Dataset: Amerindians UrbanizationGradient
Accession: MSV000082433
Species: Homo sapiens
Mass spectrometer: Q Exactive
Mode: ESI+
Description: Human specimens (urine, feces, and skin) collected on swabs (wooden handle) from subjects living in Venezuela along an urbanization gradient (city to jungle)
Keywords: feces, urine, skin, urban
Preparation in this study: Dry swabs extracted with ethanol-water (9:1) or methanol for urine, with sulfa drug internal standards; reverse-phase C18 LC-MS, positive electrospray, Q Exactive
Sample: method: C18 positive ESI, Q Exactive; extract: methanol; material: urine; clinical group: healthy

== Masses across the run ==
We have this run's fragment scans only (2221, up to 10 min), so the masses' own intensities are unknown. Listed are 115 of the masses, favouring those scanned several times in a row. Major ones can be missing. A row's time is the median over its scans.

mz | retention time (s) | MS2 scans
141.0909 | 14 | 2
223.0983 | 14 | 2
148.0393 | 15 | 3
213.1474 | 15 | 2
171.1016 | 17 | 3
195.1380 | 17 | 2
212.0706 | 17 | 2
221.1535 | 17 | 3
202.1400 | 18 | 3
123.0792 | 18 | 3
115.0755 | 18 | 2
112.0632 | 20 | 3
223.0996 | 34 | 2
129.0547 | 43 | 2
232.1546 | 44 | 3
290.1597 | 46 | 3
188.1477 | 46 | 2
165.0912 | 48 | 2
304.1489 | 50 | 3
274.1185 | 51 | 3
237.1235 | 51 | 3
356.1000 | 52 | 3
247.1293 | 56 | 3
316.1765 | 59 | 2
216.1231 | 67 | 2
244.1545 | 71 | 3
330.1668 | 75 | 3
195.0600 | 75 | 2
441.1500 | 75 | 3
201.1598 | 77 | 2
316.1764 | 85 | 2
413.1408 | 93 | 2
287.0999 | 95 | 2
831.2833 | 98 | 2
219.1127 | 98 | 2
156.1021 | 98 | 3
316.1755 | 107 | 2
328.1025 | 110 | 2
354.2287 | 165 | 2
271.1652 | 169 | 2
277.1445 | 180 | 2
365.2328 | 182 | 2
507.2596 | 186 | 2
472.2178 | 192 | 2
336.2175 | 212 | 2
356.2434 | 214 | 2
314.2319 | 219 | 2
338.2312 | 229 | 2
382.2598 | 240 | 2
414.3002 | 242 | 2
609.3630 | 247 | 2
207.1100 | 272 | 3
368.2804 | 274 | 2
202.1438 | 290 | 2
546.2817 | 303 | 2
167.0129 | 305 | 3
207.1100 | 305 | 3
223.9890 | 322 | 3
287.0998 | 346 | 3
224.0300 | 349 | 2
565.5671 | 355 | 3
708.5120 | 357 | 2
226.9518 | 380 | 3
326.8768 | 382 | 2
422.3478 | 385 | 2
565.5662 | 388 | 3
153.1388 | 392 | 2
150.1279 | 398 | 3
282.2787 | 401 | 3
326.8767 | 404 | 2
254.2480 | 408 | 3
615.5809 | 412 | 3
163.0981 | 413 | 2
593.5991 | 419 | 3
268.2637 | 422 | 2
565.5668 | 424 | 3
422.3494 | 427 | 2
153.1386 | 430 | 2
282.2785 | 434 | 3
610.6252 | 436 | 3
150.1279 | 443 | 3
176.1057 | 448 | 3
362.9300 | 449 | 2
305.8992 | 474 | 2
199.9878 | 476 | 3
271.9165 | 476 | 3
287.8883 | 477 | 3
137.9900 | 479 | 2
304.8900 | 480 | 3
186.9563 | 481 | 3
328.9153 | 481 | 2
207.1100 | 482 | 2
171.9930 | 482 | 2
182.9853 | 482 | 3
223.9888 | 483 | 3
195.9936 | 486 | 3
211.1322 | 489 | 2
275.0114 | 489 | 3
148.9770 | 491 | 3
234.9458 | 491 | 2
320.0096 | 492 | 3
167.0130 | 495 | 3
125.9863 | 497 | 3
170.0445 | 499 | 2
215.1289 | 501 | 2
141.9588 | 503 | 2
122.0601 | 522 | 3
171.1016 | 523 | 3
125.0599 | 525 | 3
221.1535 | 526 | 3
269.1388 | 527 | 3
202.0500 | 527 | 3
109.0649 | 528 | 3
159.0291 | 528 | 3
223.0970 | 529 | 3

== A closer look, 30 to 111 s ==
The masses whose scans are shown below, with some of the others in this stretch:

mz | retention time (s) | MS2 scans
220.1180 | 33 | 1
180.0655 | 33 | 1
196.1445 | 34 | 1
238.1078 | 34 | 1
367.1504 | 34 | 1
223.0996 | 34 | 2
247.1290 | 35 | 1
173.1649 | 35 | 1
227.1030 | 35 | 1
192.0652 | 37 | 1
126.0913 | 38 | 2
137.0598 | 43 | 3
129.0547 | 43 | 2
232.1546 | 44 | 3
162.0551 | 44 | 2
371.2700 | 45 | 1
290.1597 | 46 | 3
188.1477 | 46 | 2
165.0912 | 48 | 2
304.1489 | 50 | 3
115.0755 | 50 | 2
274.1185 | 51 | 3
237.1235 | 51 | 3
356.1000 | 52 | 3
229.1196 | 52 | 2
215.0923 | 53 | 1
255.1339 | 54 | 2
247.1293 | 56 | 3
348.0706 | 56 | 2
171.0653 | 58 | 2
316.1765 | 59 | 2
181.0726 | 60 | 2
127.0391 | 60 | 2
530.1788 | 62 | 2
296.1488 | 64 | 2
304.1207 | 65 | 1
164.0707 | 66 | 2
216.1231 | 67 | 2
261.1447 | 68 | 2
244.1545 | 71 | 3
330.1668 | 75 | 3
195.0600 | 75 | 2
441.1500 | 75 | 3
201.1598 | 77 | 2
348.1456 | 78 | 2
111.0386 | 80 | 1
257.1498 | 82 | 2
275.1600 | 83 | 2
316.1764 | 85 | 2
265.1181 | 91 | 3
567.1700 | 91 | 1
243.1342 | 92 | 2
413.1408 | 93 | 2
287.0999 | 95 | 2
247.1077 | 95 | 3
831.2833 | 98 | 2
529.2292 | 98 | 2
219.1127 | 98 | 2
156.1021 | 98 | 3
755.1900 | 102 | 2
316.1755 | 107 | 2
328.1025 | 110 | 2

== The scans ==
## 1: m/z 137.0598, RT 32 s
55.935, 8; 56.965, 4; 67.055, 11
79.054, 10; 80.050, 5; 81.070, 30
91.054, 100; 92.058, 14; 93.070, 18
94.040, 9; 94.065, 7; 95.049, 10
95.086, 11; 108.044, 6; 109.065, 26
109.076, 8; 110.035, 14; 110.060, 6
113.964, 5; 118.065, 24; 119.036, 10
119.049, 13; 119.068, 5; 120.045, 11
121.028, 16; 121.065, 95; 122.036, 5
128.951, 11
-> The ion is C8H9O2+. Possibly formed in the source. Estimated probability 1.00.
Fragment ions:
67.055 C5H7+ loss of C3H2O2
79.054 C6H7+ loss of C2H2O2
81.070 C6H9+ loss of C2O2
91.054 C7H7+ loss of CH2O2
93.070 C7H9+ loss of CO2
95.049 C6H7O+ loss of C2H2O
109.065 C7H9O+ loss of CO
119.049 C8H7O+ loss of H2O
121.028 C7H5O2+ loss of CH4

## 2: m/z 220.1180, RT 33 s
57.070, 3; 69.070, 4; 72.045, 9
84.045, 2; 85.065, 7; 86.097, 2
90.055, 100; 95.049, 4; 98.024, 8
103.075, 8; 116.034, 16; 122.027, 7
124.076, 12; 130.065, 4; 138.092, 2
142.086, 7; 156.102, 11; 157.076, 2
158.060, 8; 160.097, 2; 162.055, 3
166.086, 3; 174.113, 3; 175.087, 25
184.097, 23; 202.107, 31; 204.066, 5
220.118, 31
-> Putatively pantothenic acid (C9H17NO5, [M+H]+): CC(C)(CO)C(O)C(=O)NCCC(=O)O.
Fragment ions:
57.070 C4H9+
69.070 C5H9+
72.045 C3H6NO+
85.065 C5H9O+
86.097 C5H12N+
90.055 C3H8NO2+
95.049 C6H7O+
98.024 C4H4NO2+
103.075 C5H11O2+
116.034 C4H6NO3+
124.076 C7H10NO+
142.086 C7H12NO2+ loss of C2H6O3
156.102 C8H14NO2+ loss of CH2O2 + H2O
160.097 C7H14NO3+ loss of C2H4O2
166.086 C9H12NO2+ loss of 3 H2O
174.113 C8H16NO3+ loss of CH2O2
184.097 C9H14NO3+ loss of 2 H2O
202.107 C9H16NO4+ loss of H2O
220.118 C9H18NO5+ precursor

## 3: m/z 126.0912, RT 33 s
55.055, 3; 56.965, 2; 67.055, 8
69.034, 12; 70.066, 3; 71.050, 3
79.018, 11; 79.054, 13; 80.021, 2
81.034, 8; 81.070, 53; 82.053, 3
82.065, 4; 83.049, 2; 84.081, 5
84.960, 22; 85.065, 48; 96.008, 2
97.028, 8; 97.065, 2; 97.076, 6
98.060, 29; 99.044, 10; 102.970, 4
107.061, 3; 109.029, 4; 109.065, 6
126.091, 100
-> The ion is C7H12NO+. Estimated probability 0.94.
Fragment ions:
55.055 C4H7+ loss of C3H5NO
67.055 C5H7+ loss of C2H5NO
69.034 C4H5O+ loss of C3H7N
70.066 C4H8N+ loss of C3H4O
71.050 C4H7O+ loss of C3H5N
79.054 C6H7+ loss of CH5NO
81.034 C5H5O+ loss of C2H7N
81.070 C6H9+ loss of CH3NO
82.065 C5H8N+ loss of C2H4O
84.081 C5H10N+ loss of C2H2O
85.065 C5H9O+ loss of C2H3N
97.065 C6H9O+ loss of CH3N
98.060 C5H8NO+ loss of C2H4
109.065 C7H9O+ loss of NH3
126.091 C7H12NO+ precursor

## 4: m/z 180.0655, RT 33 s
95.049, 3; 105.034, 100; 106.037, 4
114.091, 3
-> The ion is C9H10NO3+. Estimated probability 1.00. Class: Benzene and substituted derivatives.
Fragment ions:
105.034 C7H5O+ loss of C2H5NO2

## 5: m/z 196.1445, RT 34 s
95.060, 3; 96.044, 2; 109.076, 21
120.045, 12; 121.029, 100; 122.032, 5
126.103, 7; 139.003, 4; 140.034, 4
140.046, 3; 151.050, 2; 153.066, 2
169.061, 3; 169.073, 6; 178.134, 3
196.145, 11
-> The ion is C10H18N3O+. This scan alone may not settle the call. Much of the strong signal is not assigned to this ion.

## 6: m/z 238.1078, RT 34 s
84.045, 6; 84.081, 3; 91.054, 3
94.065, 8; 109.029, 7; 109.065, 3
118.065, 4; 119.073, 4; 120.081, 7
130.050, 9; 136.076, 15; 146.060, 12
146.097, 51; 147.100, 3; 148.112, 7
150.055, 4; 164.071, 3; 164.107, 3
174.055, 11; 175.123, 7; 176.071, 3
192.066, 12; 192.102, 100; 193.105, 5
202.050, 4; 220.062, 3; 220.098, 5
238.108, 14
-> Likely formula C12H15NO4 ([M+H]+, ion C12H16NO4+). Estimated probability 0.95. Class: Carboxylic acids and derivatives.
Fragment ions:
84.045 C4H6NO+
94.065 C6H8N+
109.029 C6H5O2+
120.081 C8H10N+
130.050 C5H8NO3+
136.076 C8H10NO+
146.060 C9H8NO+ loss of C3H8O3
146.097 C10H12N+ loss of C2H4O4
148.112 C10H14N+ loss of C2H2O4
150.055 C8H8NO2+ loss of C4H8O2
174.055 C10H8NO2+
192.066 C10H10NO3+ loss of C2H6O
192.102 C11H14NO2+ loss of CH2O2
220.098 C12H14NO3+ loss of H2O
238.108 C12H16NO4+ precursor

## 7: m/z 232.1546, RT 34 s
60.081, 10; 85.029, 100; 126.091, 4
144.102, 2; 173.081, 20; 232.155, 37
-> Lipid: CAR 4:0 (C11H21NO4, [M+H]+). The spectrum gives chain length, not branching or attachment site.
Fragment ions:
60.081 C3H10N+
85.029 C4H5O2+
126.091 C7H12NO+
173.081 C8H13O4+ loss of C3H9N
232.155 C11H22NO4+ precursor

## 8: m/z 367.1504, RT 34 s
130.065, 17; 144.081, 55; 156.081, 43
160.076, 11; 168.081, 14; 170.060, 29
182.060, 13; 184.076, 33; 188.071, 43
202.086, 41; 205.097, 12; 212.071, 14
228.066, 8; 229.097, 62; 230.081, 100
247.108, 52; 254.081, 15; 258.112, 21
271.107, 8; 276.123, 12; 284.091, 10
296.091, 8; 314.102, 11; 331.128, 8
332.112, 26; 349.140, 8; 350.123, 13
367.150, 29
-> Formula only (level 4): C17H22N2O7, [M+H]+.
Fragment ions:
130.065 C9H8N+
144.081 C10H10N+
156.081 C11H10N+
160.076 C10H10NO+
168.081 C12H10N+
170.060 C11H8NO+
182.060 C12H8NO+
184.076 C12H10NO+
188.071 C11H10NO2+
202.086 C12H12NO2+
205.097 C11H13N2O2+
229.097 C13H13N2O2+
230.081 C13H12NO3+
247.108 C13H15N2O3+
254.081 C15H12NO3+
258.112 C15H16NO3+
271.107 C15H15N2O3+
276.123 C15H18NO4+ loss of C2H5NO3
284.091 C16H14NO4+
296.091 C17H14NO4+
314.102 C17H16NO5+ loss of 2 H2O + NH3
331.128 C17H19N2O5+ loss of 2 H2O
332.112 C17H18NO6+ loss of H2O + NH3
349.140 C17H21N2O6+ loss of H2O
350.123 C17H20NO7+ loss of NH3
367.150 C17H23N2O7+ precursor

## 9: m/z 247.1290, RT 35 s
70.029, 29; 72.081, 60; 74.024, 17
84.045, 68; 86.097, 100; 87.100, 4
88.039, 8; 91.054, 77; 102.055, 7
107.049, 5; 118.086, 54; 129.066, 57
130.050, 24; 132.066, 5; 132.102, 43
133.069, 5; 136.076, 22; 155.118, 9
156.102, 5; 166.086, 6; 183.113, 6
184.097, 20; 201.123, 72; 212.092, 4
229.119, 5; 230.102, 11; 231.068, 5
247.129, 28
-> Likely formula C10H18N2O5 ([M+H]+, ion C10H19N2O5+). Estimated probability 0.99.
Chance of each structure for C10H18N2O5 [M+H]+:
7% Asp-Ile, CCC(C)C(NC(=O)C(N)CC(=O)O)C(=O)O
3% beta-Asp-Ile, CCC(C)C(NC(=O)CC(N)C(=O)O)C(=O)O
3% beta-Aspartylleucine, CC(C)CC(NC(=O)CC(N)C(=O)O)C(=O)O
87% something else
Fragment ions:
70.029 C3H4NO+
72.081 C4H10N+
74.024 C2H4NO2+
84.045 C4H6NO+
86.097 C5H12N+
88.039 C3H6NO2+
91.054 C7H7+
102.055 C4H8NO2+
107.049 C7H7O+
118.086 C5H12NO2+
129.066 C5H9N2O2+
130.050 C5H8NO3+
132.066 C5H10NO3+
132.102 C6H14NO2+
136.076 C8H10NO+
155.118 C8H15N2O+ loss of C2H4O4
156.102 C8H14NO2+ loss of C2H5NO3
166.086 C9H12NO2+
183.113 C9H15N2O2+ loss of CH2O2 + H2O
184.097 C9H14NO3+ loss of CH5NO2
201.123 C9H17N2O3+ loss of CH2O2
212.092 C10H14NO4+ loss of H2O + NH3
229.119 C10H17N2O4+ loss of H2O
230.102 C10H16NO5+ loss of NH3
247.129 C10H19N2O5+ precursor

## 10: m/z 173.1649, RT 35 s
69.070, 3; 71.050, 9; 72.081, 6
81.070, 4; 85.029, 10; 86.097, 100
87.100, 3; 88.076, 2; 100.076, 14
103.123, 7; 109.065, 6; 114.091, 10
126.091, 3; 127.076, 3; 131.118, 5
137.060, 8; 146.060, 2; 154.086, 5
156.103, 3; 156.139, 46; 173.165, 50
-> Likely formula C9H20N2O ([M+H]+, ion C9H21N2O+). Estimated probability 0.97. Class: Carboximidic acids and derivatives.
Fragment ions:
71.050 C4H7O+
72.081 C4H10N+
81.070 C6H9+
86.097 C5H12N+ loss of C4H9NO
100.076 C5H10NO+ loss of C4H11N
103.123 C5H15N2+ loss of C4H6O
114.091 C6H12NO+ loss of C3H9N
131.118 C6H15N2O+ loss of C3H6
156.139 C9H18NO+ loss of NH3
173.165 C9H21N2O+ precursor

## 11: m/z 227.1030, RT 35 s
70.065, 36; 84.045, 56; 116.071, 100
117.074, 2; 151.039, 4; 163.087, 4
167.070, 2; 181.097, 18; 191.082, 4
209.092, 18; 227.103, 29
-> PyroGlu-Pro, C10H14N2O4, [M+H]+, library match (level 2). SMILES O=C1CCC(C(=O)N2CCCC2C(=O)O)N1.
Fragment ions:
70.065 C4H8N+ pyrrolinium (proline/pyrrolidine immonium)
84.045 C4H6NO+
116.071 C5H10NO2+
167.070 C9H11O3+ loss of CH4N2O
181.097 C9H13N2O2+ loss of CH2O2
209.092 C10H13N2O3+ loss of H2O
227.103 C10H15N2O4+ precursor

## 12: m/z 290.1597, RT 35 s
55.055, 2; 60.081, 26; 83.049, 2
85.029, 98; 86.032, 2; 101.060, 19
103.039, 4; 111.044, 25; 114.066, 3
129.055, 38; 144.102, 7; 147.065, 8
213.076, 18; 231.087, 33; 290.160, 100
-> C13H23NO6, seen as [M+H]+: CAR 6:1;O2. The places of the oxygens and of any double bond are not determined.
Fragment ions:
55.055 C4H7+
60.081 C3H10N+
83.049 C5H7O+
85.029 C4H5O2+
101.060 C5H9O2+
103.039 C4H7O3+
111.044 C6H7O2+
129.055 C6H9O3+
144.102 C7H14NO2+
213.076 C10H13O5+
231.087 C10H15O6+ loss of C3H9N
290.160 C13H24NO6+ precursor

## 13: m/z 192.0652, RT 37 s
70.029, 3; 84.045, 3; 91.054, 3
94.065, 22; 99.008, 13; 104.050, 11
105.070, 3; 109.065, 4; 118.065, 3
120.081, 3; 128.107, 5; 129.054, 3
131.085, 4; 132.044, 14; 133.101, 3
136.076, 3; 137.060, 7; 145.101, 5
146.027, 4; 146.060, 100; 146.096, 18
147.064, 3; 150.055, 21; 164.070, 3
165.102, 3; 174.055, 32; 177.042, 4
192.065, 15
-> Likely formula C10H9NO3 ([M+H]+, ion C10H10NO3+). Estimated probability 0.85.
Fragment ions:
94.065 C6H8N+ loss of C4H2O3
99.008 C4H3O3+ loss of C6H7N
104.050 C7H6N+ loss of C3H4O3
109.065 C7H9O+ loss of C3HNO2
132.044 C8H6NO+ loss of C2H4O2
137.060 C8H9O2+ loss of C2HNO
146.060 C9H8NO+ loss of CH2O2
150.055 C8H8NO2+ loss of C2H2O
174.055 C10H8NO2+ loss of H2O
192.065 C10H10NO3+ precursor

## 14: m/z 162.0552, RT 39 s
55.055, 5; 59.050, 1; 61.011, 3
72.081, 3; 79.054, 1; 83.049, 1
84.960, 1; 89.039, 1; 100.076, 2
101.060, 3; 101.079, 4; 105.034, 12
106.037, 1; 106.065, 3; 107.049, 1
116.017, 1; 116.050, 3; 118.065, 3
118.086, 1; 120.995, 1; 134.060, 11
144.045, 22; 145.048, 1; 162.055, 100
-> The ion is C9H8NO2+. Estimated probability 0.99.
Fragment ions:
105.034 C7H5O+ loss of C2H3NO
106.065 C7H8N+ loss of C2O2
107.049 C7H7O+ loss of C2HNO
116.050 C8H6N+ loss of CH2O2
118.065 C8H8N+ loss of CO2
134.060 C8H8NO+ loss of CO
144.045 C9H6NO+ loss of H2O
162.055 C9H8NO2+ precursor

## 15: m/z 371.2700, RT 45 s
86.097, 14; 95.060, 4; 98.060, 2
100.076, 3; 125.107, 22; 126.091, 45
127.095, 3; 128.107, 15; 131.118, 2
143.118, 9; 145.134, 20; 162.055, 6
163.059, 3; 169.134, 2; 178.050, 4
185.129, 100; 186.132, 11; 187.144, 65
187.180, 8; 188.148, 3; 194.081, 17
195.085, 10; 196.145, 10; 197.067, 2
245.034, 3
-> Candidate ion formulas, none certain: C23H35N2O2+, score 0.30. By mass alone: 145.134 C7H17N2O+, 143.118 C7H15N2O+, 128.107 C7H14NO+, 126.091 C7H12NO+, 125.107 C7H13N2+, 86.097 C5H12N+.

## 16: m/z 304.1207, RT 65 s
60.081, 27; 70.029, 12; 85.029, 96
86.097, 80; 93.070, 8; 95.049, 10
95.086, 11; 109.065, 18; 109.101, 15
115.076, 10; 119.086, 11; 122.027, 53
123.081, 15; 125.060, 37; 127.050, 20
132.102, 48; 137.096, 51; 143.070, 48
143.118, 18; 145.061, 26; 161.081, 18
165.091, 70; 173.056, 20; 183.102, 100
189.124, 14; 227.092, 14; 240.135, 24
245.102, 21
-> Best ion formula, uncertain: C13H22NO5S+. Estimated probability 0.80.
Fragment ions:
60.081 C3H10N+
70.029 C3H4NO+
85.029 C4H5O2+
86.097 C5H12N+
93.070 C7H9+
95.049 C6H7O+
95.086 C7H11+
109.065 C7H9O+
109.101 C8H13+
115.076 C6H11O2+
119.086 C9H11+
122.027 C3H8NO2S+
123.081 C8H11O+
125.060 C7H9O2+
132.102 C6H14NO2+
137.096 C9H13O+
143.070 C7H11O3+
161.081 C7H13O4+
165.091 C10H13O2+
183.102 C10H15O3+
227.092 C11H15O5+ loss of C2H7NS

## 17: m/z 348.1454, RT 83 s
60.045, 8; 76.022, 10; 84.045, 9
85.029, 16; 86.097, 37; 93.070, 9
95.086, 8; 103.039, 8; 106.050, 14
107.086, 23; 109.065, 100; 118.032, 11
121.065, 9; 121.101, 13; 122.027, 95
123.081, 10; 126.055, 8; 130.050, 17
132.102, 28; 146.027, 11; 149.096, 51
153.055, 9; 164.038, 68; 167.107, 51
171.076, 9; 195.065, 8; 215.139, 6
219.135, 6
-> By mass alone: 149.096 C10H13O+, 132.102 C6H14NO2+, 130.050 C5H8NO3+, 126.055 C6H8NO2+, 123.081 C8H11O+, 121.101 C9H13+, 121.065 C8H9O+, 109.065 C7H9O+, 107.086 C8H11+, 106.050 C3H8NO3+, 103.039 C4H7O3+, 95.086 C7H11+, 93.070 C7H9+, 86.097 C5H12N+, 85.029 C4H5O2+, 84.045 C4H6NO+, 60.045 C2H6NO+.

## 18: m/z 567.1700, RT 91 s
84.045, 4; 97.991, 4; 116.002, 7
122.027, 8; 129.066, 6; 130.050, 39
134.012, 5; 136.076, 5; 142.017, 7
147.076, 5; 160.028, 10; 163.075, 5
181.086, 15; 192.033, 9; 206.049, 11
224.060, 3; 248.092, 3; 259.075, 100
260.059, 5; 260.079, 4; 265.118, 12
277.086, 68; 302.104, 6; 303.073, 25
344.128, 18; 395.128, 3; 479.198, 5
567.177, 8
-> By mass alone: 147.076 C5H11N2O3+, 130.050 C5H8NO3+, 129.066 C5H9N2O2+.

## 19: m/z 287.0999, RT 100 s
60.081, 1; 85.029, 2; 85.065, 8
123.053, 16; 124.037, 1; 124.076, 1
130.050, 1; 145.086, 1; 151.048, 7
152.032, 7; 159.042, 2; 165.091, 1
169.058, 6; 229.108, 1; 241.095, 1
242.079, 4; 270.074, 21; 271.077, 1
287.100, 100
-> C13H16N2O4, [M+Na]+: Phenylacetylglutamine or an isomer (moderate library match). NC(=O)CCC(NC(=O)Cc1ccccc1)C(=O)O. Compound class: Organic acids and derivatives > Carboxylic acids and derivatives.
Fragment ions:
123.053 C4H8N2NaO+
151.048 C5H8N2NaO2+
152.032 C5H7NNaO3+
169.058 C5H10N2NaO3+
270.074 C13H13NNaO4+ loss of NH3
287.100 C13H16N2NaO4+ precursor

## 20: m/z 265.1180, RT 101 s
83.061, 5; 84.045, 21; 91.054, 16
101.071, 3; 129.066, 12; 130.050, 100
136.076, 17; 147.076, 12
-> Level 2: Phenylacetylglutamine | C13H16N2O4 | [M+H]+ | NC(=O)CCC(NC(=O)Cc1ccccc1)C(=O)O No standard was run, so an isomer is possible.
Fragment ions:
83.061 C4H7N2+
84.045 C4H6NO+
91.054 C7H7+ benzyl/tropylium
101.071 C4H9N2O+
129.066 C5H9N2O2+
130.050 C5H8NO3+
136.076 C8H10NO+
147.076 C5H11N2O3+

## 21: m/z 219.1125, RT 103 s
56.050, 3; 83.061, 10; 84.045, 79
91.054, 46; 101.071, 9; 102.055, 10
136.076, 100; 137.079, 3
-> Likely formula C12H14N2O2 ([M+H]+, ion C12H15N2O2+). Estimated probability 0.86.
Fragment ions:
83.061 C4H7N2+
84.045 C4H6NO+
91.054 C7H7+
101.071 C4H9N2O+
102.055 C4H8NO2+
136.076 C8H10NO+ loss of C4H5NO

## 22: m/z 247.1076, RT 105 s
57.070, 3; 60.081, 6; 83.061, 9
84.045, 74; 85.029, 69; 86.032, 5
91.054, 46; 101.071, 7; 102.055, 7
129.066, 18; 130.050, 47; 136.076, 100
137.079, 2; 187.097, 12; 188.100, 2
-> Phenylacetylglutamine, NC(=O)CCC(NC(=O)Cc1ccccc1)C(=O)O; C13H16N2O4, [M+H-H2O]+. No standard was run. Estimated probability 0.90.
Chance of each structure:
90% Phenylacetylglutamine, NC(=O)CCC(NC(=O)Cc1ccccc1)C(=O)O as [M+H-H2O]+
7% Antineoplaston A10, O=C1CCC(NC(=O)Cc2ccccc2)C(=O)N1 as [M+H]+
3% something else
Fragment ions:
60.081 C3H10N+
83.061 C4H7N2+
84.045 C4H6NO+
85.029 C4H5O2+
91.054 C7H7+ benzyl/tropylium
101.071 C4H9N2O+
102.055 C4H8NO2+
129.066 C5H9N2O2+
130.050 C5H8NO3+
136.076 C8H10NO+

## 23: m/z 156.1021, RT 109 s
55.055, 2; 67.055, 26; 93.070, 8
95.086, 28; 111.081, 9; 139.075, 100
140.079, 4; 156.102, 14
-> The ion is C8H14NO2+. Estimated probability 0.99.
Fragment ions:
67.055 C5H7+ loss of C3H7NO2
93.070 C7H9+ loss of CH5NO2
95.086 C7H11+ loss of CH3NO2
111.081 C7H11O+ loss of CH3NO
139.075 C8H11O2+ loss of NH3
156.102 C8H14NO2+ precursor

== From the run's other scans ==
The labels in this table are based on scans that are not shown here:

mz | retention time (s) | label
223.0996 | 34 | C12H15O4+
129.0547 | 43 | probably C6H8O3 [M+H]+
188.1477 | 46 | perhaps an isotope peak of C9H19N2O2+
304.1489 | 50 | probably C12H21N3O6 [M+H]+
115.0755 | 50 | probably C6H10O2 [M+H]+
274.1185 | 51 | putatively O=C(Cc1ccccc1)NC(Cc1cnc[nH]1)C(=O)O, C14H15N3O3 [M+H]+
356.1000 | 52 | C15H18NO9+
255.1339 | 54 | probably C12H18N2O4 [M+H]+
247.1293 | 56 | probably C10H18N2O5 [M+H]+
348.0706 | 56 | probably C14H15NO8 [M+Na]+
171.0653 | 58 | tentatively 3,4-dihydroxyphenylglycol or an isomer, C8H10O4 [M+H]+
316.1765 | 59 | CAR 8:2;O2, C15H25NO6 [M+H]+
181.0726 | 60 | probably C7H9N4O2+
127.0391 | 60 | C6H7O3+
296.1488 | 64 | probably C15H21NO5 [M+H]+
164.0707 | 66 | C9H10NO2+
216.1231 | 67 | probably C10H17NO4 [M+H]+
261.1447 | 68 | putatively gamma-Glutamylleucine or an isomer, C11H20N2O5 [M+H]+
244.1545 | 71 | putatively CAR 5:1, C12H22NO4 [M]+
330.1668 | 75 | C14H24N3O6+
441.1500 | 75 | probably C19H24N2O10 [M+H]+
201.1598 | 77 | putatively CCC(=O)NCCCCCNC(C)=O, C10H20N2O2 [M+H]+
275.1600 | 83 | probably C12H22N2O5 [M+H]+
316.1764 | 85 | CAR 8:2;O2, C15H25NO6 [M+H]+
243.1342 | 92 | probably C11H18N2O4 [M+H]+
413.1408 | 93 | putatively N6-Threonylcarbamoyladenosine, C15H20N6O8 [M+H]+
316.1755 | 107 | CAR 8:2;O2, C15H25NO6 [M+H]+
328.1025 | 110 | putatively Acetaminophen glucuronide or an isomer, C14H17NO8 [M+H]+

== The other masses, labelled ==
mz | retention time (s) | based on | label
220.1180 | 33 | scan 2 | putatively pantothenic acid, C9H17NO5 [M+H]+
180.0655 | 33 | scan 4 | C9H10NO3+
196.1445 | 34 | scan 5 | probably C10H18N3O+ (the spectrum may be mixed)
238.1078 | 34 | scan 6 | probably C12H15NO4 [M+H]+
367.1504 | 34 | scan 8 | probably C17H22N2O7 [M+H]+
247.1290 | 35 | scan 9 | probably C10H18N2O5 [M+H]+
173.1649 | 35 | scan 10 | probably C9H20N2O [M+H]+
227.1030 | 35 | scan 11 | putatively PyroGlu-Pro, C10H14N2O4 [M+H]+
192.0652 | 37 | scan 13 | probably C10H9NO3 [M+H]+
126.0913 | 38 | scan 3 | C7H12NO+
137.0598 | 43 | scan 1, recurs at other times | C8H9O2+ (perhaps background, or a peak's tail)
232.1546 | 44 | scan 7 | CAR 4:0, C11H21NO4 [M+H]+
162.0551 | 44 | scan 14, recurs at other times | C9H8NO2+ (perhaps background, or a peak's tail)
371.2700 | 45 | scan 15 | unassigned
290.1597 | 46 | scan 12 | putatively CAR 6:1;O2, C13H23NO6 [M+H]+
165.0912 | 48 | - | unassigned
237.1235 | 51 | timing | probably [M+H-H2O]+ of the molecule that gives 255.1339 (C12H18N2O4)
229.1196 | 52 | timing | probably [M+H-H2O]+ of the molecule that gives 247.1293 (C10H18N2O5)
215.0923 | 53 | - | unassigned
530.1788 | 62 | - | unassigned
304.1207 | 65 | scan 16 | tentatively C13H22NO5S+
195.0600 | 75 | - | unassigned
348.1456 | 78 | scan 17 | unassigned
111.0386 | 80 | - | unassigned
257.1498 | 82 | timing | probably [M+H-H2O]+ of the molecule that gives 275.1600 (C12H22N2O5)
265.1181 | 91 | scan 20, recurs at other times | putatively Phenylacetylglutamine, C13H16N2O4 [M+H]+ (perhaps background, or a peak's tail)
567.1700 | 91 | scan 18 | unassigned
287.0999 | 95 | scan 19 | tentatively Phenylacetylglutamine or an isomer, C13H16N2O4 [M+Na]+
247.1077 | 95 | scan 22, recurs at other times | Phenylacetylglutamine, C13H16N2O4 [M+H-H2O]+ (perhaps background, or a peak's tail)
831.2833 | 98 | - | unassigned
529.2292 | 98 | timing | probably [2M+H]+ of the molecule that gives 287.0999 (tentatively Phenylacetylglutamine or an isomer)
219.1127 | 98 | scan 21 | probably C12H14N2O2 [M+H]+
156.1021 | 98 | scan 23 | C8H14NO2+
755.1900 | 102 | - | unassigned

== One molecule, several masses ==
- At 54 s, 2 masses probably come from one molecule, C12H18N2O4: 255.1339 [M+H]+ and 237.1235 [M+H-H2O]+.
- At 56 s, 2 masses probably come from one molecule, C10H18N2O5: 247.1293 [M+H]+ and 229.1196 [M+H-H2O]+.
- At 83 s, 2 masses probably come from one molecule, C12H22N2O5: 275.1600 [M+H]+ and 257.1498 [M+H-H2O]+.
- At 95 s, 2 masses probably come from one molecule, tentatively Phenylacetylglutamine or an isomer (C13H16N2O4): 287.0999 [M+Na]+ and 529.2292 [2M+H]+.